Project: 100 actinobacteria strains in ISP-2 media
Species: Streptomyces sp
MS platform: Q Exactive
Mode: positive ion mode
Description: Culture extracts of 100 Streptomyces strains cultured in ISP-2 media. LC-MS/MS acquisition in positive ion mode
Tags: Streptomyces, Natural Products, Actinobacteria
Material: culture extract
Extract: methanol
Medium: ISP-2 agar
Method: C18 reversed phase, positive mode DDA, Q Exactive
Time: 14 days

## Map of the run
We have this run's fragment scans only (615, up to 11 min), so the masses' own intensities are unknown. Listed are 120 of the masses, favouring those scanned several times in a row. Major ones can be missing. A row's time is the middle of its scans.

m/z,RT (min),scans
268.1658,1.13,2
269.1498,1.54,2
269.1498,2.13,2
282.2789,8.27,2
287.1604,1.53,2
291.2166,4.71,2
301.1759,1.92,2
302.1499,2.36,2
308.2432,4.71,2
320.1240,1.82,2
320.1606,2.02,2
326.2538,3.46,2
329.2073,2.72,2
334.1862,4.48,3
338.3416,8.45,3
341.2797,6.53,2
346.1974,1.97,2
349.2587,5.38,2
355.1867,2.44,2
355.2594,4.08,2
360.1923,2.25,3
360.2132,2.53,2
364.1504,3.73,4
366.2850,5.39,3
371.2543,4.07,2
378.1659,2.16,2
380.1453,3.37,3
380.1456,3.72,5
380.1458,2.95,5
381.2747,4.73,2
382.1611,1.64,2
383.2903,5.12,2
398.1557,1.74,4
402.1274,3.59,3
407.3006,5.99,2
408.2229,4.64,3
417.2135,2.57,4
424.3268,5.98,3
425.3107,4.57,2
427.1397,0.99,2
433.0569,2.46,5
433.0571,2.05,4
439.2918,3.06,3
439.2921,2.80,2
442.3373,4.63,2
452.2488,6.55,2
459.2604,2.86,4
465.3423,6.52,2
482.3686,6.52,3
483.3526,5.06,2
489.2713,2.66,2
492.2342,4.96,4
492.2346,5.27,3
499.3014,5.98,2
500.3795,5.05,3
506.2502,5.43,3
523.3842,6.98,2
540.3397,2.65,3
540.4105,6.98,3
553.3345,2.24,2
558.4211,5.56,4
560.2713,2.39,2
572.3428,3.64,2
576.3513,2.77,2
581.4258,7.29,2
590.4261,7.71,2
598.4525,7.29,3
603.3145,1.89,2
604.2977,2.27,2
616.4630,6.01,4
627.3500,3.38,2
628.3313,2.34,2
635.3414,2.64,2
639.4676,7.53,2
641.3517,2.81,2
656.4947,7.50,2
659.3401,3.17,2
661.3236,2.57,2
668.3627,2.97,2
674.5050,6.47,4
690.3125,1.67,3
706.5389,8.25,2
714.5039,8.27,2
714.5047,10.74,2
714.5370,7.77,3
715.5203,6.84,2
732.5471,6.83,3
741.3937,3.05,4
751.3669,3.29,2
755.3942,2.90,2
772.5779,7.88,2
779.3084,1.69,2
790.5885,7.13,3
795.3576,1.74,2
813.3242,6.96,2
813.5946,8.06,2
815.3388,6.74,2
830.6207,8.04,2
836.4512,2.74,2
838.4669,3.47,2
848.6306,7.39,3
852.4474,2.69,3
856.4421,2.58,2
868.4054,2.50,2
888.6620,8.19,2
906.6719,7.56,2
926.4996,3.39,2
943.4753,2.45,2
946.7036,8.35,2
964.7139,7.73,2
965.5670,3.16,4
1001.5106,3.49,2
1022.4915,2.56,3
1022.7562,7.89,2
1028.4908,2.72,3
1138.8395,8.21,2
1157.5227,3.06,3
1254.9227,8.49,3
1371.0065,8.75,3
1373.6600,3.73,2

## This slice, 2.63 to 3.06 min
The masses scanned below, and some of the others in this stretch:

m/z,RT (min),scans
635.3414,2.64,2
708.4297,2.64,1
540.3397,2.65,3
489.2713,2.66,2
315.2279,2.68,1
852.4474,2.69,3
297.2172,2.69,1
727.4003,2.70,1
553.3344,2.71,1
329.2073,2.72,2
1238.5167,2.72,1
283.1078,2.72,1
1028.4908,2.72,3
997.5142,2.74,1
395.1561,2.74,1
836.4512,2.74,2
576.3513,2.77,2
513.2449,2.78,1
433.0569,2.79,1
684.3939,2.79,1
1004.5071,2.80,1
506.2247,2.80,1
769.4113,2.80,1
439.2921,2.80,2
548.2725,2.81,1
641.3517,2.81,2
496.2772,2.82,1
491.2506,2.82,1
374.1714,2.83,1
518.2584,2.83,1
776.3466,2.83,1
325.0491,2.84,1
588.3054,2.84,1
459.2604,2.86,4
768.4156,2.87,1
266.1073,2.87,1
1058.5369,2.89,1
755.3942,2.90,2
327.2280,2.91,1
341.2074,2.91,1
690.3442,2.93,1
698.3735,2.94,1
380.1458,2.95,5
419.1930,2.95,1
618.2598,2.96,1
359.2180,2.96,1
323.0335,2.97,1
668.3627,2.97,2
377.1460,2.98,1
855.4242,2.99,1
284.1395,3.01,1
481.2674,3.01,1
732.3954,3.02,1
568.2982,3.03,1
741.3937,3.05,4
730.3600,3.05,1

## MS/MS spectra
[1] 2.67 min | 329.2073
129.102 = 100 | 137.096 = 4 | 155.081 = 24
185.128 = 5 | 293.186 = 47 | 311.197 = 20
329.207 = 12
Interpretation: Fragment formulas: 293.186 C16H25N2O3+, 129.102 C6H13N2O+. Likely formula C16H28N2O5 ([M+H]+, ion C16H29N2O5+). (p = 0.88) Likely class: Carboxylic acids and derivatives.

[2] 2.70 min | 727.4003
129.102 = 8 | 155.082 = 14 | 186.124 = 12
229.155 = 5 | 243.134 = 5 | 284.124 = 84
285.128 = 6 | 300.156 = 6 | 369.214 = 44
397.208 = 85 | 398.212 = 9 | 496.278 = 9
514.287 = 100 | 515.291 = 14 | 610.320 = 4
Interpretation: Peaks explained: 514.287 C23H40N5O8+, 229.155 C11H21N2O3+, 186.124 C8H16N3O2+, 155.082 C7H11N2O2+, 129.102 C6H13N2O+. Likely formula C32H54N8O11 ([M+H]+, ion C32H55N8O11+). (p = 0.93).
Chance of each structure for C32H54N8O11 [M+H]+:
  CCC(C)C(NC(=O)C(CCC(=O)O)NC(=O)CNC(=O)C1CCCN1C(=O)C(NC(=O)C(N)CC(N)=O)C(C)C)C(=O)NC(C(=O)O)C(C)C (in silico): 8%
  CC(C)CC(NC(=O)C(CCC(=O)O)NC(=O)CNC(=O)C1CCCN1C(=O)C(NC(=O)C(N)CC(N)=O)C(C)C)C(=O)NC(C(=O)O)C(C)C (in silico): 3%
  none of these: 89%

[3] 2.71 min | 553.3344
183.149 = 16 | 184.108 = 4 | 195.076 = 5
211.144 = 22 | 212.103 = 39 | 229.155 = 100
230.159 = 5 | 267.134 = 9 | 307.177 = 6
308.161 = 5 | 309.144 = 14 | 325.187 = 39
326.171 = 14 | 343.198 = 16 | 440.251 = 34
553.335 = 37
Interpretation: Fragment formulas: 440.251 C20H34N5O6+, 325.187 C15H25N4O4+, 229.155 C11H21N2O3+, 212.103 C9H14N3O3+, 211.144 C11H19N2O2+, 183.149 C10H19N2O+. Likely formula C26H44N6O7 ([M+H]+, ion C26H45N6O7+). (p = 1.00)

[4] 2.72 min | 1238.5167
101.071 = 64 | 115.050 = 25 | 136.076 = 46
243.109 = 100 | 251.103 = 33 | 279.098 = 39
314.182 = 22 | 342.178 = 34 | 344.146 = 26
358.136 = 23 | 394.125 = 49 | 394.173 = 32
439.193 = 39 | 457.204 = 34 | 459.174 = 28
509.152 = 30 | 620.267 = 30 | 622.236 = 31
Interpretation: Small ions: 136.076 C8H10NO+, 115.050 C4H7N2O2+, 101.071 C4H9N2O+. No formula scored well. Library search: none.

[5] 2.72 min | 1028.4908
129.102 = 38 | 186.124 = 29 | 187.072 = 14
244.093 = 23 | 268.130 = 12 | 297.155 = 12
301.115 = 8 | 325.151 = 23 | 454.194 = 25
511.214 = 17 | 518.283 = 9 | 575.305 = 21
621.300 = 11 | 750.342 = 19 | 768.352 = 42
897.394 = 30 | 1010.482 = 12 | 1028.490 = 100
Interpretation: Precursor loses H2O to 1010.482. Small ions: 129.102 C6H13N2O+. No formula scored well. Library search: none.

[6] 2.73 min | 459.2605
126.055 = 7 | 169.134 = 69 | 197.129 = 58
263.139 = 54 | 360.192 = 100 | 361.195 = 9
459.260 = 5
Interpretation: Assigned product ions: 360.192 C19H26N3O4+, 263.139 C14H19N2O3+, 197.129 C10H17N2O2+, 169.134 C9H17N2O+, 126.055 C6H8NO2+. Likely formula C24H34N4O5 ([M+H]+, ion C24H35N4O5+). (p = 0.99). Likely class: Polypeptides.
Chance of each structure for C24H34N4O5 [M+H]+:
  CC(C)C(N)C(=O)N1CCCC1C(=O)N1CCCC1C(=O)NC(Cc1ccccc1)C(=O)O (in silico): 23%
  none of these: 77%

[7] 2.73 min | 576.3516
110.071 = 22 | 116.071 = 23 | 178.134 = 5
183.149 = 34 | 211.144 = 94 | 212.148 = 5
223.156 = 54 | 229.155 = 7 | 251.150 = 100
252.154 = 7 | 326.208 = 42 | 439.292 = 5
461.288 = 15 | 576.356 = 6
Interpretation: Likely formula C28H45N7O6 ([M+H]+, ion C28H46N7O6+). (p = 0.96) Likely class: Polypeptides.

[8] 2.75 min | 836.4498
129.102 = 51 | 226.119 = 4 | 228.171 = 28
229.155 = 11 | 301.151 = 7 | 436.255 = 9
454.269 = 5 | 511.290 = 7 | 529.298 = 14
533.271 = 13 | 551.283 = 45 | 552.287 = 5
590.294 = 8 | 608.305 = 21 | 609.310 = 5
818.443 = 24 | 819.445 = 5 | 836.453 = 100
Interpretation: Small ions: 129.102 C6H13N2O+. No formula scored well. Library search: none.

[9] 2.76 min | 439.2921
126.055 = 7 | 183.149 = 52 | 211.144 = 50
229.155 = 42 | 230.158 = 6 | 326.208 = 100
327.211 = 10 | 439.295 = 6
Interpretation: Fragment formulas: 326.208 C16H28N3O4+, 229.155 C11H21N2O3+, 211.144 C11H19N2O2+, 183.149 C10H19N2O+, 126.055 C6H8NO2+. Likely formula C22H38N4O5 ([M+H]+, ion C22H39N4O5+). (p = 1.00). Likely class: Polypeptides.
Chance of each structure for C22H38N4O5 [M+H]+:
  CC(C)CC(N)C(=O)N1CCCC1C(=O)N1CCCC1C(=O)NC(CC(C)C)C(=O)O: 9%
  CCC(C)C(N)C(=O)N1CCCC1C(=O)N1CCCC1C(=O)NC(CC(C)C)C(=O)O (in silico): 7%
  CCC(C)C(NC(=O)C1CCCN1C(=O)C1CCCN1C(=O)C(N)CC(C)C)C(=O)O (in silico): 4%
  CCC(C)C(N)C(=O)N1CCCC1C(=O)N1CCCC1C(=O)NC(C(=O)O)C(C)CC (in silico): 4%
  none of these: 76%

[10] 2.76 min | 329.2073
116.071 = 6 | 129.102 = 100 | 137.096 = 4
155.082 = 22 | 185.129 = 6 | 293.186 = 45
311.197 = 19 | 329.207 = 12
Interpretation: Peaks explained: 293.186 C16H25N2O3+, 155.082 C7H11N2O2+, 129.102 C6H13N2O+. Likely formula C16H28N2O5 ([M+H]+, ion C16H29N2O5+). (p = 0.88) Likely class: Carboxylic acids and derivatives.

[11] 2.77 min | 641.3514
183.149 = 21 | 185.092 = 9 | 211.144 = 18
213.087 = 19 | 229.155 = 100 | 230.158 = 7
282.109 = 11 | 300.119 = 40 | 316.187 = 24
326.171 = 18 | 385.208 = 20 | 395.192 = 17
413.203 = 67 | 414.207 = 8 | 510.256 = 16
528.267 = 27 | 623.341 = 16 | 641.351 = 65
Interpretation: Likely formula C29H48N6O10 ([M+H]+, ion C29H49N6O10+). (p = 0.94)

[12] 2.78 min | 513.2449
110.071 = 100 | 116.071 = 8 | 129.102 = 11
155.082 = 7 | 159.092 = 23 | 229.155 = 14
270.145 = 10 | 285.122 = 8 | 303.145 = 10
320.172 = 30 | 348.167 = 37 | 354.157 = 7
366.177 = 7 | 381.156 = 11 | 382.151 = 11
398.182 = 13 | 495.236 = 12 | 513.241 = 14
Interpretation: Fragment formulas: 398.182 C20H24N5O4+, 348.167 C16H22N5O4+, 320.172 C15H22N5O3+, 229.155 C11H21N2O3+, 159.092 C10H11N2+, 110.071 C5H8N3+. Likely formula C25H32N6O6 ([M+H]+, ion C25H33N6O6+). (p = 0.94)

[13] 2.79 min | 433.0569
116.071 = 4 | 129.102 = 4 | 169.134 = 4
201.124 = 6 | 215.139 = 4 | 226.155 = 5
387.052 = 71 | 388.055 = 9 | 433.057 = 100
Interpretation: Precursor loses CH2O2 to 387.052. Small ions: 129.102 C6H13N2O+, 116.071 C5H10NO2+. Candidate ion formulas, none certain: C20H19BrFN2O3+ 0.23. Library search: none.

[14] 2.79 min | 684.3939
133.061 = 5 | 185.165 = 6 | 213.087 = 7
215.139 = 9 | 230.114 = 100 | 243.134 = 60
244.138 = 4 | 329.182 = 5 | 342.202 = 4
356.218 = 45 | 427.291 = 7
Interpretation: Fragments: 215.139 C10H19N2O3+, 185.165 C10H21N2O+, 133.061 C4H9N2O3+. Likely formula C31H53N7O10 ([M+H]+, ion C31H54N7O10+). (p = 0.93) Likely class: Carboxylic acids and derivatives.

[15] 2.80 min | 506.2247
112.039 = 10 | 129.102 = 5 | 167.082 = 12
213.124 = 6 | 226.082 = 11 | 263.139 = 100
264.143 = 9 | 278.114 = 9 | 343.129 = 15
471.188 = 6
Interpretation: Peaks explained: 343.129 C18H19N2O5+, 263.139 C14H19N2O3+, 167.082 C8H11N2O2+. Likely formula C23H31N5O8 ([M+H]+, ion C23H32N5O8+). (p = 0.96).
Chance of each structure for C23H31N5O8 [M+H]+:
  CC(=O)NC(CO)C(=O)NC(CC(N)=O)C(=O)N1CCCC1C(=O)NC(Cc1ccccc1)C(=O)O (in silico): 16%
  none of these: 84%

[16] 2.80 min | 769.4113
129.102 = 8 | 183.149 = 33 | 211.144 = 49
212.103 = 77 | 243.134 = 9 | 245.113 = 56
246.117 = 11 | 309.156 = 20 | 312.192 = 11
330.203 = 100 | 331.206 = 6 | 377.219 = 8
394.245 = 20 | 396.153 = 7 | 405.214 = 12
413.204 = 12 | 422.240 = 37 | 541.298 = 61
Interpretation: Fragments: 212.103 C9H14N3O3+, 211.144 C11H19N2O2+, 183.149 C10H19N2O+. Likely formula C34H56N8O12 ([M+H]+, ion C34H57N8O12+). (p = 0.93)

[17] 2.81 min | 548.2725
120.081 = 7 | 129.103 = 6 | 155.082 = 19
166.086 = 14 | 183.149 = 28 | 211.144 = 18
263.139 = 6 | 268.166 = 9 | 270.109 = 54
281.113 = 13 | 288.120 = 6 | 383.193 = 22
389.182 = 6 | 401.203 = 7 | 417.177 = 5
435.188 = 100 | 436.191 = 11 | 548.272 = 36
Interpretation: Fragment formulas: 435.188 C20H27N4O7+, 383.193 C17H27N4O6+, 270.109 C11H16N3O5+, 183.149 C10H19N2O+. Likely formula C26H37N5O8 ([M+H]+, ion C26H38N5O8+). (p = 1.00)

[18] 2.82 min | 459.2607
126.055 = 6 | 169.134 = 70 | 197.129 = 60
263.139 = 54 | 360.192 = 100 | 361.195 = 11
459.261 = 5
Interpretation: Assigned ions: 360.192 C19H26N3O4+, 263.139 C14H19N2O3+, 197.129 C10H17N2O2+, 169.134 C9H17N2O+. Likely formula C24H34N4O5 ([M+H]+, ion C24H35N4O5+). (p = 0.99). Likely class: Polypeptides.
Chance of each structure for C24H34N4O5 [M+H]+:
  CC(C)C(N)C(=O)N1CCCC1C(=O)N1CCCC1C(=O)NC(Cc1ccccc1)C(=O)O (in silico): 23%
  none of these: 77%

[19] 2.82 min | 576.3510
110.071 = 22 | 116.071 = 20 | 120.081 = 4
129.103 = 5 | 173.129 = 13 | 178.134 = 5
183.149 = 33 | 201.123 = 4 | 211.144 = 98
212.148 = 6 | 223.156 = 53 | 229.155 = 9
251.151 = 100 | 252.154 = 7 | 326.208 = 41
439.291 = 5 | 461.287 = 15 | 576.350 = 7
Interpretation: Fragments: 251.151 C12H19N4O2+, 211.144 C11H19N2O2+. Likely formula C28H45N7O6 ([M+H]+, ion C28H46N7O6+). (p = 0.99). Likely class: Polypeptides.
Chance of each structure for C28H45N7O6 [M+H]+:
  CC(C)CC(NC(=O)C1CCCN1C(=O)C(CC(C)C)NC(=O)C(N)Cc1cnc[nH]1)C(=O)N1CCCC1C(=O)O: 13%
  CCC(C)C(NC(=O)C1CCCN1C(=O)C(NC(=O)C(N)Cc1cnc[nH]1)C(C)CC)C(=O)N1CCCC1C(=O)O (in silico): 4%
  CCC(C)C(NC(=O)C(N)Cc1cnc[nH]1)C(=O)N1CCCC1C(=O)NC(CC(C)C)C(=O)N1CCCC1C(=O)O (in silico): 3%
  none of these: 80%

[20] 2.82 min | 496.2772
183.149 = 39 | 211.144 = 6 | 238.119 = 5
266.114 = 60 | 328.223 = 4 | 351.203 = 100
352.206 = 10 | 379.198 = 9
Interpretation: Fragments: 379.198 C18H27N4O5+, 351.203 C17H27N4O4+, 266.114 C12H16N3O4+, 238.119 C11H16N3O3+, 211.144 C11H19N2O2+, 183.149 C10H19N2O+. Likely formula C23H37N5O7 ([M+H]+, ion C23H38N5O7+). (p = 0.99). Likely class: Polypeptides.
Chance of each structure for C23H37N5O7 [M+H]+:
  CCC(C)C(NC(=O)C1CCCN1C(=O)CNC(=O)C1CCC(=O)N1)C(=O)NC(C(=O)O)C(C)C (in silico): 15%
  CC(C)CC(NC(=O)C1CCCN1C(=O)CNC(=O)C1CCC(=O)N1)C(=O)NC(C(=O)O)C(C)C (in silico): 4%
  none of these: 81%

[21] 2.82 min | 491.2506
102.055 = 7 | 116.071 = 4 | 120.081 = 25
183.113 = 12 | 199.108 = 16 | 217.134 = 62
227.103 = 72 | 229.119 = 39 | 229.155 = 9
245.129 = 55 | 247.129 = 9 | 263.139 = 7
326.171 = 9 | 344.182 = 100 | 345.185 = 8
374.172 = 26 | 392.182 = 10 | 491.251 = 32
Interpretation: Assigned ions: 344.182 C15H26N3O6+, 245.129 C14H17N2O2+, 227.103 C10H15N2O4+, 217.134 C13H17N2O+. Likely formula C24H34N4O7 ([M+H]+, ion C24H35N4O7+). (p = 0.99). Likely class: Polypeptides.
Chance of each structure for C24H34N4O7 [M+H]+:
  CC(C)C(NC(=O)C(CCC(=O)O)NC(=O)C1CCCN1C(=O)C(N)Cc1ccccc1)C(=O)O (in silico): 23%
  none of these: 77%

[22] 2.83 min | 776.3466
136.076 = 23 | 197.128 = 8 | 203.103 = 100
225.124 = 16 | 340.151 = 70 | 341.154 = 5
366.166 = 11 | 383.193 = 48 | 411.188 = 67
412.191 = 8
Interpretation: Fragments: 225.124 C11H17N2O3+, 203.103 C8H15N2O4+, 197.128 C10H17N2O2+, 136.076 C8H10NO+. Likely formula C35H49N7O13 ([M+H]+, ion C35H50N7O13+). (p = 0.96).
Chance of each structure for C35H49N7O13 [M+H]+:
  CC(C)CC(NC(=O)C1CCC(=O)N1)C(=O)NC(CC(=O)O)C(=O)NC(C)C(=O)NC(Cc1ccc(O)cc1)C(=O)N1CCCC1C(=O)NC(CO)C(=O)O (in silico): 10%
  none of these: 90%

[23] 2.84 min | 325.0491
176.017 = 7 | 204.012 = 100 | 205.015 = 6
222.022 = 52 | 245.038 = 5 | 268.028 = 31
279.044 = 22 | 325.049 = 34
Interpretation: Fragment formulas: 268.028 C11H10NO5S+, 222.022 C10H8NO3S+, 204.012 C10H6NO2S+. Likely formula C13H12N2O6S ([M+H]+, ion C13H13N2O6S+). (p = 0.95) Likely class: Carboxylic acids and derivatives.

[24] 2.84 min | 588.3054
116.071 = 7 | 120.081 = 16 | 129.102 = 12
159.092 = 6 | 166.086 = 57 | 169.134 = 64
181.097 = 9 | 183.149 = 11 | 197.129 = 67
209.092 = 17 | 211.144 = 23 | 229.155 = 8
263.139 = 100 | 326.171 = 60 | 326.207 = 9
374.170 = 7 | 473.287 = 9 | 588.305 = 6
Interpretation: Fragment formulas: 263.139 C14H19N2O3+, 197.129 C10H17N2O2+. Likely formula C29H41N5O8 ([M+H]+, ion C29H42N5O8+). (p = 0.97). Likely class: Polypeptides.
Chance of each structure for C29H41N5O8 [M+H]+:
  CC(C)C(NC(=O)C1CCCN1)C(=O)NC(CCC(=O)O)C(=O)N1CCCC1C(=O)NC(Cc1ccccc1)C(=O)O: 49%
  none of these: 51%

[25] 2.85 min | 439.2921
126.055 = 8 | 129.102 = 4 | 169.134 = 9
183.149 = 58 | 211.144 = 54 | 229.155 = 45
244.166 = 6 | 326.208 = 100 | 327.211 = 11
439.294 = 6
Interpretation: Fragment formulas: 326.208 C16H28N3O4+, 229.155 C11H21N2O3+, 211.144 C11H19N2O2+, 183.149 C10H19N2O+, 169.134 C9H17N2O+, 126.055 C6H8NO2+. Likely formula C22H38N4O5 ([M+H]+, ion C22H39N4O5+). (p = 1.00).
Chance of each structure for C22H38N4O5 [M+H]+:
  CC(C)CC(N)C(=O)N1CCCC1C(=O)N1CCCC1C(=O)NC(CC(C)C)C(=O)O: 9%
  CCC(C)C(N)C(=O)N1CCCC1C(=O)N1CCCC1C(=O)NC(CC(C)C)C(=O)O (in silico): 7%
  CCC(C)C(NC(=O)C1CCCN1C(=O)C1CCCN1C(=O)C(N)CC(C)C)C(=O)O (in silico): 4%
  CCC(C)C(N)C(=O)N1CCCC1C(=O)N1CCCC1C(=O)NC(C(=O)O)C(C)CC (in silico): 4%
  none of these: 76%

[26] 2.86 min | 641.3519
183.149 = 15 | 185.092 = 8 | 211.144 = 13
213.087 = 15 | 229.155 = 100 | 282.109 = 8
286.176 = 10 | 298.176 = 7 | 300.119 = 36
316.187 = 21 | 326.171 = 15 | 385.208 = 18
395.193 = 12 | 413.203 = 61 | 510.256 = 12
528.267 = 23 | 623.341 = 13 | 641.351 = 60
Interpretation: Assigned product ions: 528.267 C23H38N5O9+, 413.203 C18H29N4O7+, 316.187 C14H26N3O5+, 300.119 C12H18N3O6+, 229.155 C11H21N2O3+, 213.087 C9H13N2O4+. Likely formula C29H48N6O10 ([M+H]+, ion C29H49N6O10+). (p = 0.94)

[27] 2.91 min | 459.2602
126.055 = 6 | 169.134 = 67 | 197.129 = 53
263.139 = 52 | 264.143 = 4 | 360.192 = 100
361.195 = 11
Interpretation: Peaks explained: 360.192 C19H26N3O4+, 263.139 C14H19N2O3+, 197.129 C10H17N2O2+, 169.134 C9H17N2O+. Likely formula C24H34N4O5 ([M+H]+, ion C24H35N4O5+). (p = 0.99). Likely class: Polypeptides.
Chance of each structure for C24H34N4O5 [M+H]+:
  CC(C)C(N)C(=O)N1CCCC1C(=O)N1CCCC1C(=O)NC(Cc1ccccc1)C(=O)O (in silico): 23%
  none of these: 77%

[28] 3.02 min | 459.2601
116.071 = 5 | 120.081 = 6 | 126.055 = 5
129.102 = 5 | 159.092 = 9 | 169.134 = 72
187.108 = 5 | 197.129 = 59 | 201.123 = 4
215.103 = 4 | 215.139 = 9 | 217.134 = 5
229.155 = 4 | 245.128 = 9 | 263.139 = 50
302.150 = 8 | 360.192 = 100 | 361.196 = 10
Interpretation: Assigned product ions: 360.192 C19H26N3O4+, 169.134 C9H17N2O+. Likely formula C24H34N4O5 ([M+H]+, ion C24H35N4O5+). (p = 0.96).
Chance of each structure for C24H34N4O5 [M+H]+:
  CC(C)C(N)C(=O)N1CCCC1C(=O)N1CCCC1C(=O)NC(Cc1ccccc1)C(=O)O (in silico): 23%
  none of these: 77%

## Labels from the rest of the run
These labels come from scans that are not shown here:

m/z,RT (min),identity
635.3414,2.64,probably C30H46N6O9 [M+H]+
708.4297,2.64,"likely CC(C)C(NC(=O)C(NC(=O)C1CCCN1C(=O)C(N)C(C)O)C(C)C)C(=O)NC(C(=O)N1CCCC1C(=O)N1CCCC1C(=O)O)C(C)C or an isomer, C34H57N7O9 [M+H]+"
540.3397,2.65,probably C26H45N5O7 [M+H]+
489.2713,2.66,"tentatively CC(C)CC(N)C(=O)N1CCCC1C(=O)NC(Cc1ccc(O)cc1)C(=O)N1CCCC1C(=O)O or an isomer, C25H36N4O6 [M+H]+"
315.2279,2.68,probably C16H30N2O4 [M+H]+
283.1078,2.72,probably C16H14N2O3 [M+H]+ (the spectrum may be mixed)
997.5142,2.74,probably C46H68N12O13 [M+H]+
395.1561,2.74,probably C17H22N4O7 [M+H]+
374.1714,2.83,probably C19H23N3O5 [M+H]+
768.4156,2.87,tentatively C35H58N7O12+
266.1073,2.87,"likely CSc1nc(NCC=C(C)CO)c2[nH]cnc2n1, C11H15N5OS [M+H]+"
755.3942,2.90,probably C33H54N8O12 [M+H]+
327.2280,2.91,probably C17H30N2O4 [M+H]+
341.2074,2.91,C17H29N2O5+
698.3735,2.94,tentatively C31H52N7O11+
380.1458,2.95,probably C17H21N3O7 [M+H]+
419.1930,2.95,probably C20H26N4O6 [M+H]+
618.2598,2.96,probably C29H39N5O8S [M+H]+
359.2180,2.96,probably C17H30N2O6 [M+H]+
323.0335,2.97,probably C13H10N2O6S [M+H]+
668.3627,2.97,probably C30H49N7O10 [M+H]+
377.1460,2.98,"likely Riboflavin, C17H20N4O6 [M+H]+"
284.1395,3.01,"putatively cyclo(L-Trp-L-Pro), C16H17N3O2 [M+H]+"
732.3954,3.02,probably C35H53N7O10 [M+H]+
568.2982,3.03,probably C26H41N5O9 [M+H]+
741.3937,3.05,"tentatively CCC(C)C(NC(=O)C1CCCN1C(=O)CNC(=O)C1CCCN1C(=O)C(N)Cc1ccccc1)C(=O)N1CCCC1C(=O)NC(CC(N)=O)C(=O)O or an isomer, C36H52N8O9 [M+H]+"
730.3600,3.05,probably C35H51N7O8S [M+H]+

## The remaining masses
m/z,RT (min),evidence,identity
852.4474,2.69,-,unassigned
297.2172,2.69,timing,probably [M+H-H2O]+ of the molecule that gives 315.2279 (C16H30N2O4)
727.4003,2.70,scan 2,probably C32H54N8O11 [M+H]+
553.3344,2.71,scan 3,probably C26H44N6O7 [M+H]+
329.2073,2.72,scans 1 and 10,probably C16H28N2O5 [M+H]+
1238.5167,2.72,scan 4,unassigned
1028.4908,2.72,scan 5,unassigned
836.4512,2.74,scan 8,unassigned
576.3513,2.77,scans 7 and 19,probably C28H45N7O6 [M+H]+
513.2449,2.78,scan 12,probably C25H32N6O6 [M+H]+
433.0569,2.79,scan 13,unassigned
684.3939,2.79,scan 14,probably C31H53N7O10 [M+H]+
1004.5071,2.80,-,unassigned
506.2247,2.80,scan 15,probably C23H31N5O8 [M+H]+
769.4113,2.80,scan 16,probably C34H56N8O12 [M+H]+
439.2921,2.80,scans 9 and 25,probably C22H38N4O5 [M+H]+
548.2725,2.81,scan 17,probably C26H37N5O8 [M+H]+
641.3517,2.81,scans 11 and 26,probably C29H48N6O10 [M+H]+
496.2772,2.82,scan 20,probably C23H37N5O7 [M+H]+
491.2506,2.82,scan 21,probably C24H34N4O7 [M+H]+
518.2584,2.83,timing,probably [M+Na]+ of the molecule that gives 496.2772 (C23H37N5O7)
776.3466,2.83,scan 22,probably C35H49N7O13 [M+H]+
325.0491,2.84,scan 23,probably C13H12N2O6S [M+H]+
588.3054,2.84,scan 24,probably C29H41N5O8 [M+H]+
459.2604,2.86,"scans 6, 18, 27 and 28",probably C24H34N4O5 [M+H]+
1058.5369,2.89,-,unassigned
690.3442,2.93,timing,probably [M+Na]+ of the molecule that gives 668.3627 (C30H49N7O10)
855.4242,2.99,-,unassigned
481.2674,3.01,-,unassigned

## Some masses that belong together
- At 2.68 min, 2 masses probably come from one molecule, C16H30N2O4: 315.2279 [M+H]+ and 297.2172 [M+H-H2O]+.
- At 2.82 min, 2 masses probably come from one molecule, C23H37N5O7: 496.2772 [M+H]+ and 518.2584 [M+Na]+.
- At 2.97 min, 2 masses probably come from one molecule, C30H49N7O10: 668.3627 [M+H]+ and 690.3442 [M+Na]+.